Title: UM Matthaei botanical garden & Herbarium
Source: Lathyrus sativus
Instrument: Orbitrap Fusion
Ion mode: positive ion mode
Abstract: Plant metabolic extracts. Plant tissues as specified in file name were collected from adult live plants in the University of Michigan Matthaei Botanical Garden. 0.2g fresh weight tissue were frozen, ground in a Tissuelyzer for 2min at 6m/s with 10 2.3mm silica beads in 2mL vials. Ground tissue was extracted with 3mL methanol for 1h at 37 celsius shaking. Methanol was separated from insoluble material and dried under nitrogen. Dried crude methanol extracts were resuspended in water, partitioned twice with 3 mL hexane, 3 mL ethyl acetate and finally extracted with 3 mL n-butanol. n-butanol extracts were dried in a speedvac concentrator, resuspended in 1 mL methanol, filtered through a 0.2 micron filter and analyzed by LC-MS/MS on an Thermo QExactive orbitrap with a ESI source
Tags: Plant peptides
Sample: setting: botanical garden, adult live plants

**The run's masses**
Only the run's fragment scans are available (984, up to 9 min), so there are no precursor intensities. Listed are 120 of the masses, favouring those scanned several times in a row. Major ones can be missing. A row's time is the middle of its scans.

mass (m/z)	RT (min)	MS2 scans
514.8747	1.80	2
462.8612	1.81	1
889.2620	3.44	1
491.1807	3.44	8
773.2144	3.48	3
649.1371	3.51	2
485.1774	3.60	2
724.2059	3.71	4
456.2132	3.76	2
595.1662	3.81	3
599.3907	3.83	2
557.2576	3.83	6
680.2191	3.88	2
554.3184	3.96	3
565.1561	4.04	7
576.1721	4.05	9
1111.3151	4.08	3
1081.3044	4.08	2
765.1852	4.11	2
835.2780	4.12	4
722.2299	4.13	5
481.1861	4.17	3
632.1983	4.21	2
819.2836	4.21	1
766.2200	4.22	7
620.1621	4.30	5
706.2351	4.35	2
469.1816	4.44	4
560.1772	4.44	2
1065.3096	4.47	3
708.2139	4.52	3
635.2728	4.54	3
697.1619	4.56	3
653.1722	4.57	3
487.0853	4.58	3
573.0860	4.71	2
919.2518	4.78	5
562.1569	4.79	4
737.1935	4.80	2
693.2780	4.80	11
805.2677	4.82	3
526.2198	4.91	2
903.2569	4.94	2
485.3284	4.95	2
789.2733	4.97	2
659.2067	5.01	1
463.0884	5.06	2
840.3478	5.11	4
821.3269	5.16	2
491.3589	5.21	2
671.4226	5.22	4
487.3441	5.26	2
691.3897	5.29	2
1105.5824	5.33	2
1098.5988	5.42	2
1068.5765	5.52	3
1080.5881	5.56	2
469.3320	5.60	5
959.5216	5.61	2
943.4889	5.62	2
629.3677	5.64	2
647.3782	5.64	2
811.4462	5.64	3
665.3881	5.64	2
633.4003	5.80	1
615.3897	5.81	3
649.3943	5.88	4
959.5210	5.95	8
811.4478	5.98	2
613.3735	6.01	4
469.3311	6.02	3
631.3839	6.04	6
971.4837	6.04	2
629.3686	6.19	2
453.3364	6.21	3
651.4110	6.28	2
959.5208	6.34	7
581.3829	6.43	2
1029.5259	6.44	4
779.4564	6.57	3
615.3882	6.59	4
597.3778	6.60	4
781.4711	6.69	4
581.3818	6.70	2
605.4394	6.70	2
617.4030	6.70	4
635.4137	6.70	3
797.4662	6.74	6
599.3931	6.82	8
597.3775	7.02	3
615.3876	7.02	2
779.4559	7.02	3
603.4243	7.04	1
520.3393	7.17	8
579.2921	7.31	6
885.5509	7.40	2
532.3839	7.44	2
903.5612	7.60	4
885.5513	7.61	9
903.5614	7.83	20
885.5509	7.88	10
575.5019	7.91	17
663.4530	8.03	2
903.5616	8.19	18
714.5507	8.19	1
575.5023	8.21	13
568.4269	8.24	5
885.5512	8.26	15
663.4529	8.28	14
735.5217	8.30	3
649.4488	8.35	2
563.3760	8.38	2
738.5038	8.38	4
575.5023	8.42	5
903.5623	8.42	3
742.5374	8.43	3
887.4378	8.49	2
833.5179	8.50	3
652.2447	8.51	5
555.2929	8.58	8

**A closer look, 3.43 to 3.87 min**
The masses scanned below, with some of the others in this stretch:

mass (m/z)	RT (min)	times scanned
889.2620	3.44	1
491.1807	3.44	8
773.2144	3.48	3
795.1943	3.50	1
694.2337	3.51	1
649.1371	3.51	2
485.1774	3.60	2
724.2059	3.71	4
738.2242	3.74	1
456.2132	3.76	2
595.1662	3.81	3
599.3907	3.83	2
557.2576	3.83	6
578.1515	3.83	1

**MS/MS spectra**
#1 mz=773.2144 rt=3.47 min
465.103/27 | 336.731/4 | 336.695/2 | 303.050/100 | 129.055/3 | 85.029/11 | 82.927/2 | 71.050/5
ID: Ion C33H41O21+, likely [M+H]+ of C33H40O21; structure open. Class: Flavonoids.
Possible structures for C33H40O21 [M+H]+ (probability):
  0.08 CC1OC(OC2C(Oc3c(-c4ccc(O)c(O)c4)oc4cc(OC5OC(CO)C(O)C(O)C5O)cc(O)c4c3=O)OC(CO)C(O)C2O)C(O)C(O)C1O
  0.04 CC1OC(OCC2OC(Oc3c(-c4ccc(O)cc4)oc4cc(O)c(OC5OC(CO)C(O)C(O)C5O)c(O)c4c3=O)C(O)C(O)C2O)C(O)C(O)C1O
  0.03 CC1OC(OCC2OC(Oc3cc(O)c4c(=O)c(OC5OC(CO)C(O)C(O)C5O)c(-c5ccc(O)c(O)c5)oc4c3)C(O)C(O)C2O)C(O)C(O)C1O
  0.85 not listed
Assigned peaks:
  71.050: C4H7O+
  85.029: C4H5O2+
  303.050: C15H11O7+
  465.103: C21H21O12+

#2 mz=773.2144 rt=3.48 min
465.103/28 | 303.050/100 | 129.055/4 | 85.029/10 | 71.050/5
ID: Ion C33H41O21+, likely [M+H]+ of C33H40O21; structure open. Class: Flavonoids.
Possible structures for C33H40O21 [M+H]+ (probability):
  0.08 CC1OC(OC2C(Oc3c(-c4ccc(O)c(O)c4)oc4cc(OC5OC(CO)C(O)C(O)C5O)cc(O)c4c3=O)OC(CO)C(O)C2O)C(O)C(O)C1O
  0.04 CC1OC(OCC2OC(Oc3c(-c4ccc(O)cc4)oc4cc(O)c(OC5OC(CO)C(O)C(O)C5O)c(O)c4c3=O)C(O)C(O)C2O)C(O)C(O)C1O
  0.03 CC1OC(OCC2OC(Oc3cc(O)c4c(=O)c(OC5OC(CO)C(O)C(O)C5O)c(-c5ccc(O)c(O)c5)oc4c3)C(O)C(O)C2O)C(O)C(O)C1O
  0.85 not listed
Assigned peaks:
  71.050: C4H7O+
  85.029: C4H5O2+
  303.050: C15H11O7+
  465.103: C21H21O12+

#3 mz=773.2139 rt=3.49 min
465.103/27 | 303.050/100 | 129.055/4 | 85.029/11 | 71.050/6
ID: Ion C33H41O21+, likely [M+H]+ of C33H40O21; structure open. Class: Flavonoids.
Possible structures for C33H40O21 [M+H]+ (probability):
  0.08 CC1OC(OC2C(Oc3c(-c4ccc(O)c(O)c4)oc4cc(OC5OC(CO)C(O)C(O)C5O)cc(O)c4c3=O)OC(CO)C(O)C2O)C(O)C(O)C1O
  0.04 CC1OC(OCC2OC(Oc3c(-c4ccc(O)cc4)oc4cc(O)c(OC5OC(CO)C(O)C(O)C5O)c(O)c4c3=O)C(O)C(O)C2O)C(O)C(O)C1O
  0.03 CC1OC(OCC2OC(Oc3cc(O)c4c(=O)c(OC5OC(CO)C(O)C(O)C5O)c(-c5ccc(O)c(O)c5)oc4c3)C(O)C(O)C2O)C(O)C(O)C1O
  0.85 not listed
Assigned peaks:
  71.050: C4H7O+
  85.029: C4H5O2+
  129.055: C6H9O3+
  303.050: C15H11O7+
  465.103: C21H21O12+

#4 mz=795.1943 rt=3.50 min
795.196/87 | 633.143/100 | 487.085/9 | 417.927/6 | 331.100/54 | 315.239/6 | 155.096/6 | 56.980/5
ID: Appears at about the same time as scan 1, and together they fit one molecule, C33H40O21, as [M+H]+ there and [M+Na]+ here. The ion is then C33H40NaO21+.
Possible structures for C33H40O21 [M+Na]+ (probability):
  0.15 quercetin 3-rutinoside-7-galactoside, CC1OC(OCC2OC(Oc3c(-c4ccc(O)c(O)c4)oc4cc(OC5OC(CO)C(O)C(O)C5O)cc(O)c4c3=O)C(O)C(O)C2O)C(O)C(O)C1O
  0.06 CC1OC(Oc2cc(O)c3c(=O)c(OC4OC(CO)C(O)C(O)C4O)c(-c4ccc(O)c(O)c4)oc3c2)C(O)C(O)C1OC1OC(CO)C(O)C(O)C1O
  0.79 not listed
Assigned peaks:
  331.100: C12H20NaO9+
  487.085: C21H20NaO12+
  633.143: C27H30NaO16+
  795.196: precursor

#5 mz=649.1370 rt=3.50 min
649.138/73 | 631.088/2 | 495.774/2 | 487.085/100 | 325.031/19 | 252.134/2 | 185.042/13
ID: Tentatively q-Gal-glu, O=c1c(OC2OC(CO)C(O)C(O)C2O)c(-c2ccc(O)c(O)c2)oc2cc(OC3OC(CO)C(O)C(O)C3O)cc(O)c12 or a related isomer (C27H30O17, [M+Na]+). Class: Flavonoids.
Assigned peaks:
  185.042: C6H10NaO5+
  325.031: C15H10NaO7+
  487.085: C21H20NaO12+
  649.138: precursor

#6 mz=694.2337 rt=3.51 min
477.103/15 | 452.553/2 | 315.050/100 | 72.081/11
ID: Tentative composition C32H40NO16+.
Assigned peaks:
  72.081: C4H10N+
  315.050: C16H11O7+
  477.103: C22H21O12+

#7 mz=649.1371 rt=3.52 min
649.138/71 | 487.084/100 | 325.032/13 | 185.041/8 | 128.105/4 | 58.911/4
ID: Tentatively q-Gal-glu, O=c1c(OC2OC(CO)C(O)C(O)C2O)c(-c2ccc(O)c(O)c2)oc2cc(OC3OC(CO)C(O)C(O)C3O)cc(O)c12 or a related isomer (C27H30O17, [M+Na]+). Class: Flavonoids.
Assigned peaks:
  325.032: C15H10NaO7+
  487.084: C21H20NaO12+
  649.138: precursor

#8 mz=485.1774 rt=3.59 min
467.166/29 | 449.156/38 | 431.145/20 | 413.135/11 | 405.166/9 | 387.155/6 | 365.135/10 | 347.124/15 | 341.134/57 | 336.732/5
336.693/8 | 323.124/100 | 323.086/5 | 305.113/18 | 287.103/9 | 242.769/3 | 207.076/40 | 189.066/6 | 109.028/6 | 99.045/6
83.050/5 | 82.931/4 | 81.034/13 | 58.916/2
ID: Ion C21H29N2O11+, likely [M+H]+ of C21H28N2O11; structure open.
Assigned peaks:
  81.034: C5H5O+
  83.050: C5H7O+
  99.045: C5H7O2+
  109.028: C6H5O2+
  189.066: C10H9N2O2+
  207.076: C10H11N2O3+
  287.103: C15H15N2O4+
  305.113: C15H17N2O5+
  323.124: C15H19N2O6+
  341.134: C15H21N2O7+
  347.124: C17H19N2O6+
  365.135: C17H21N2O7+
  387.155: C20H23N2O6+
  405.166: C20H25N2O7+ (loss of CH4O4)
  413.135: C21H21N2O7+
  431.145: C21H23N2O8+ (loss of 3 H2O)
  449.156: C21H25N2O9+ (loss of 2 H2O)
  467.166: C21H27N2O10+ (loss of H2O)

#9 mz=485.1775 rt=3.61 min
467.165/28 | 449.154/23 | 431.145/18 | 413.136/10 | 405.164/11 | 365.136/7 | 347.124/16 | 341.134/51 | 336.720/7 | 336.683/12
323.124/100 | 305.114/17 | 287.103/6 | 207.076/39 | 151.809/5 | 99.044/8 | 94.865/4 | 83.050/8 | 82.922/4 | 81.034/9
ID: Ion C21H29N2O11+, likely [M+H]+ of C21H28N2O11; structure open.
Assigned peaks:
  81.034: C5H5O+
  83.050: C5H7O+
  99.044: C5H7O2+
  207.076: C10H11N2O3+
  287.103: C15H15N2O4+
  305.114: C15H17N2O5+
  323.124: C15H19N2O6+
  341.134: C15H21N2O7+
  347.124: C17H19N2O6+
  365.136: C17H21N2O7+
  405.164: C17H27NO10+•
  413.136: C21H21N2O7+
  431.145: C21H23N2O8+ (loss of 3 H2O)
  449.154: C21H25N2O9+ (loss of 2 H2O)
  467.165: C21H27N2O10+ (loss of H2O)

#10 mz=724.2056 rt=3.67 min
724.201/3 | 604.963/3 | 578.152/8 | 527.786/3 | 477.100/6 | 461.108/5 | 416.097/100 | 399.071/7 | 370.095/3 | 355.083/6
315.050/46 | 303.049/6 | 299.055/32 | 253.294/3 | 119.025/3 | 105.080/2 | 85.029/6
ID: Ion C32H38NO18+, likely [M+H]+ of C32H37NO18; structure open. Class: Flavonoids.
Assigned peaks:
  85.029: C4H5O2+
  299.055: C16H11O6+
  303.049: C15H11O7+
  315.050: C16H11O7+
  355.083: C19H15O7+
  399.071: C20H15O9+
  416.097: C20H18NO9+
  461.108: C22H21O11+
  578.152: C26H28NO14+

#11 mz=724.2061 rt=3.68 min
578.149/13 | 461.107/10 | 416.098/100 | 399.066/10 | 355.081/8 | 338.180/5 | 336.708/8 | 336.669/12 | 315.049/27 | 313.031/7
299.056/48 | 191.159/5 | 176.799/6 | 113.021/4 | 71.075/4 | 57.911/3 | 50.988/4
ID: Ion C32H38NO18+, likely [M+H]+ of C32H37NO18; structure open. Class: Flavonoids.
Assigned peaks:
  299.056: C16H11O6+
  315.049: C16H11O7+
  355.081: C19H15O7+
  399.066: C12H17NO14+•
  416.098: C20H18NO9+
  461.107: C22H21O11+

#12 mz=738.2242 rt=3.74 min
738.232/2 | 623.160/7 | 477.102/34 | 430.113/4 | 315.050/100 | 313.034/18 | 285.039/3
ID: Tentative composition C33H40NO18+. A better scan would help confirm this.
Assigned peaks:
  313.034: C16H9O7+
  315.050: C16H11O7+
  477.102: C22H21O12+
  623.160: C28H31O16+
  738.232: precursor

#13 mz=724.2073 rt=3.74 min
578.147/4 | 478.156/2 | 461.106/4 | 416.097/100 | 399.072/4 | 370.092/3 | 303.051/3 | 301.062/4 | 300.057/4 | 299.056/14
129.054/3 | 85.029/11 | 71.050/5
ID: Ion C32H38NO18+, likely [M+H]+ of C32H37NO18; structure open. Class: Flavonoids.
Assigned peaks:
  71.050: C4H7O+
  85.029: C4H5O2+
  299.056: C16H11O6+
  416.097: C20H18NO9+

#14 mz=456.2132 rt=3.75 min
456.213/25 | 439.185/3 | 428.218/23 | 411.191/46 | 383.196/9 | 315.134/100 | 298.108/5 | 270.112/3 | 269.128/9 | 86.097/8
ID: Tentatively Renieramide, CC(C)CC1NC(=O)C(N)Cc2ccc(O)c(c2)Oc2ccc(cc2)CC(C(=O)O)NC1=O or a related isomer (C24H29N3O6, [M+H]+). Class: Carboxylic acids and derivatives.
Assigned peaks:
  86.097: C5H12N+
  269.128: C16H17N2O2+
  298.108: C17H16NO4+
  315.134: C17H19N2O4+
  383.196: C22H27N2O4+ (loss of C2H3NO2)
  411.191: C23H27N2O5+ (loss of CH3NO)
  428.218: C23H30N3O5+ (loss of CO)
  456.213: precursor

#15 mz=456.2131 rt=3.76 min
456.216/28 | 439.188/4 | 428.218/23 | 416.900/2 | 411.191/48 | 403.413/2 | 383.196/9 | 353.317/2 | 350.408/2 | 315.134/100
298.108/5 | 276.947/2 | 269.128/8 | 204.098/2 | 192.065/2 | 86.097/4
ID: Tentatively Renieramide, CC(C)CC1NC(=O)C(N)Cc2ccc(O)c(c2)Oc2ccc(cc2)CC(C(=O)O)NC1=O or a related isomer (C24H29N3O6, [M+H]+).
Assigned peaks:
  269.128: C16H17N2O2+
  298.108: C17H16NO4+
  315.134: C17H19N2O4+
  383.196: C22H27N2O4+ (loss of C2H3NO2)
  411.191: C23H27N2O5+ (loss of CH3NO)
  428.218: C23H30N3O5+ (loss of CO)
  439.188: C24H27N2O6+ (loss of NH3)
  456.216: precursor

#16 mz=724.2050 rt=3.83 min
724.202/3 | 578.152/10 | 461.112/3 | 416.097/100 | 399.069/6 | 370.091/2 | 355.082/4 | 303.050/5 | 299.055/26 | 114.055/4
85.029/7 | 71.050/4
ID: Ion C32H38NO18+, likely [M+H]+ of C32H37NO18; structure open. Class: Flavonoids.
Assigned peaks:
  85.029: C4H5O2+
  299.055: C16H11O6+
  303.050: C15H11O7+
  416.097: C20H18NO9+
  578.152: C26H28NO14+
  724.202: precursor

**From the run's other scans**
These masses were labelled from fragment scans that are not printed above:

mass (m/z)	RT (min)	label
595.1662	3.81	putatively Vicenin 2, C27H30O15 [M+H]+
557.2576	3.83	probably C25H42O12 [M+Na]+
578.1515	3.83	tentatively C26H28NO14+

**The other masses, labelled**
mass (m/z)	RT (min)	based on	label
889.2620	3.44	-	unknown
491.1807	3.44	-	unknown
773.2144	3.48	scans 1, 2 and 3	probably C33H40O21 [M+H]+
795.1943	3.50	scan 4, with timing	probably [M+Na]+ of the molecule that gives 773.2144 (C33H40O21)
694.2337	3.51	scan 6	tentatively C32H40NO16+
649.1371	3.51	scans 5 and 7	tentatively q-Gal-glu or an isomer, C27H30O17 [M+Na]+
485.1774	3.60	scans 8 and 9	probably C21H28N2O11 [M+H]+
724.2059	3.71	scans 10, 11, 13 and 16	probably C32H37NO18 [M+H]+
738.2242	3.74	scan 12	tentatively C33H40NO18+
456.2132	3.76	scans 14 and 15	tentatively Renieramide or an isomer, C24H29N3O6 [M+H]+
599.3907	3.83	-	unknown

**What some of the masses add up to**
- At 3.48 min, 2 masses probably come from one molecule, C33H40O21: 773.2144 [M+H]+ and 795.1943 [M+Na]+.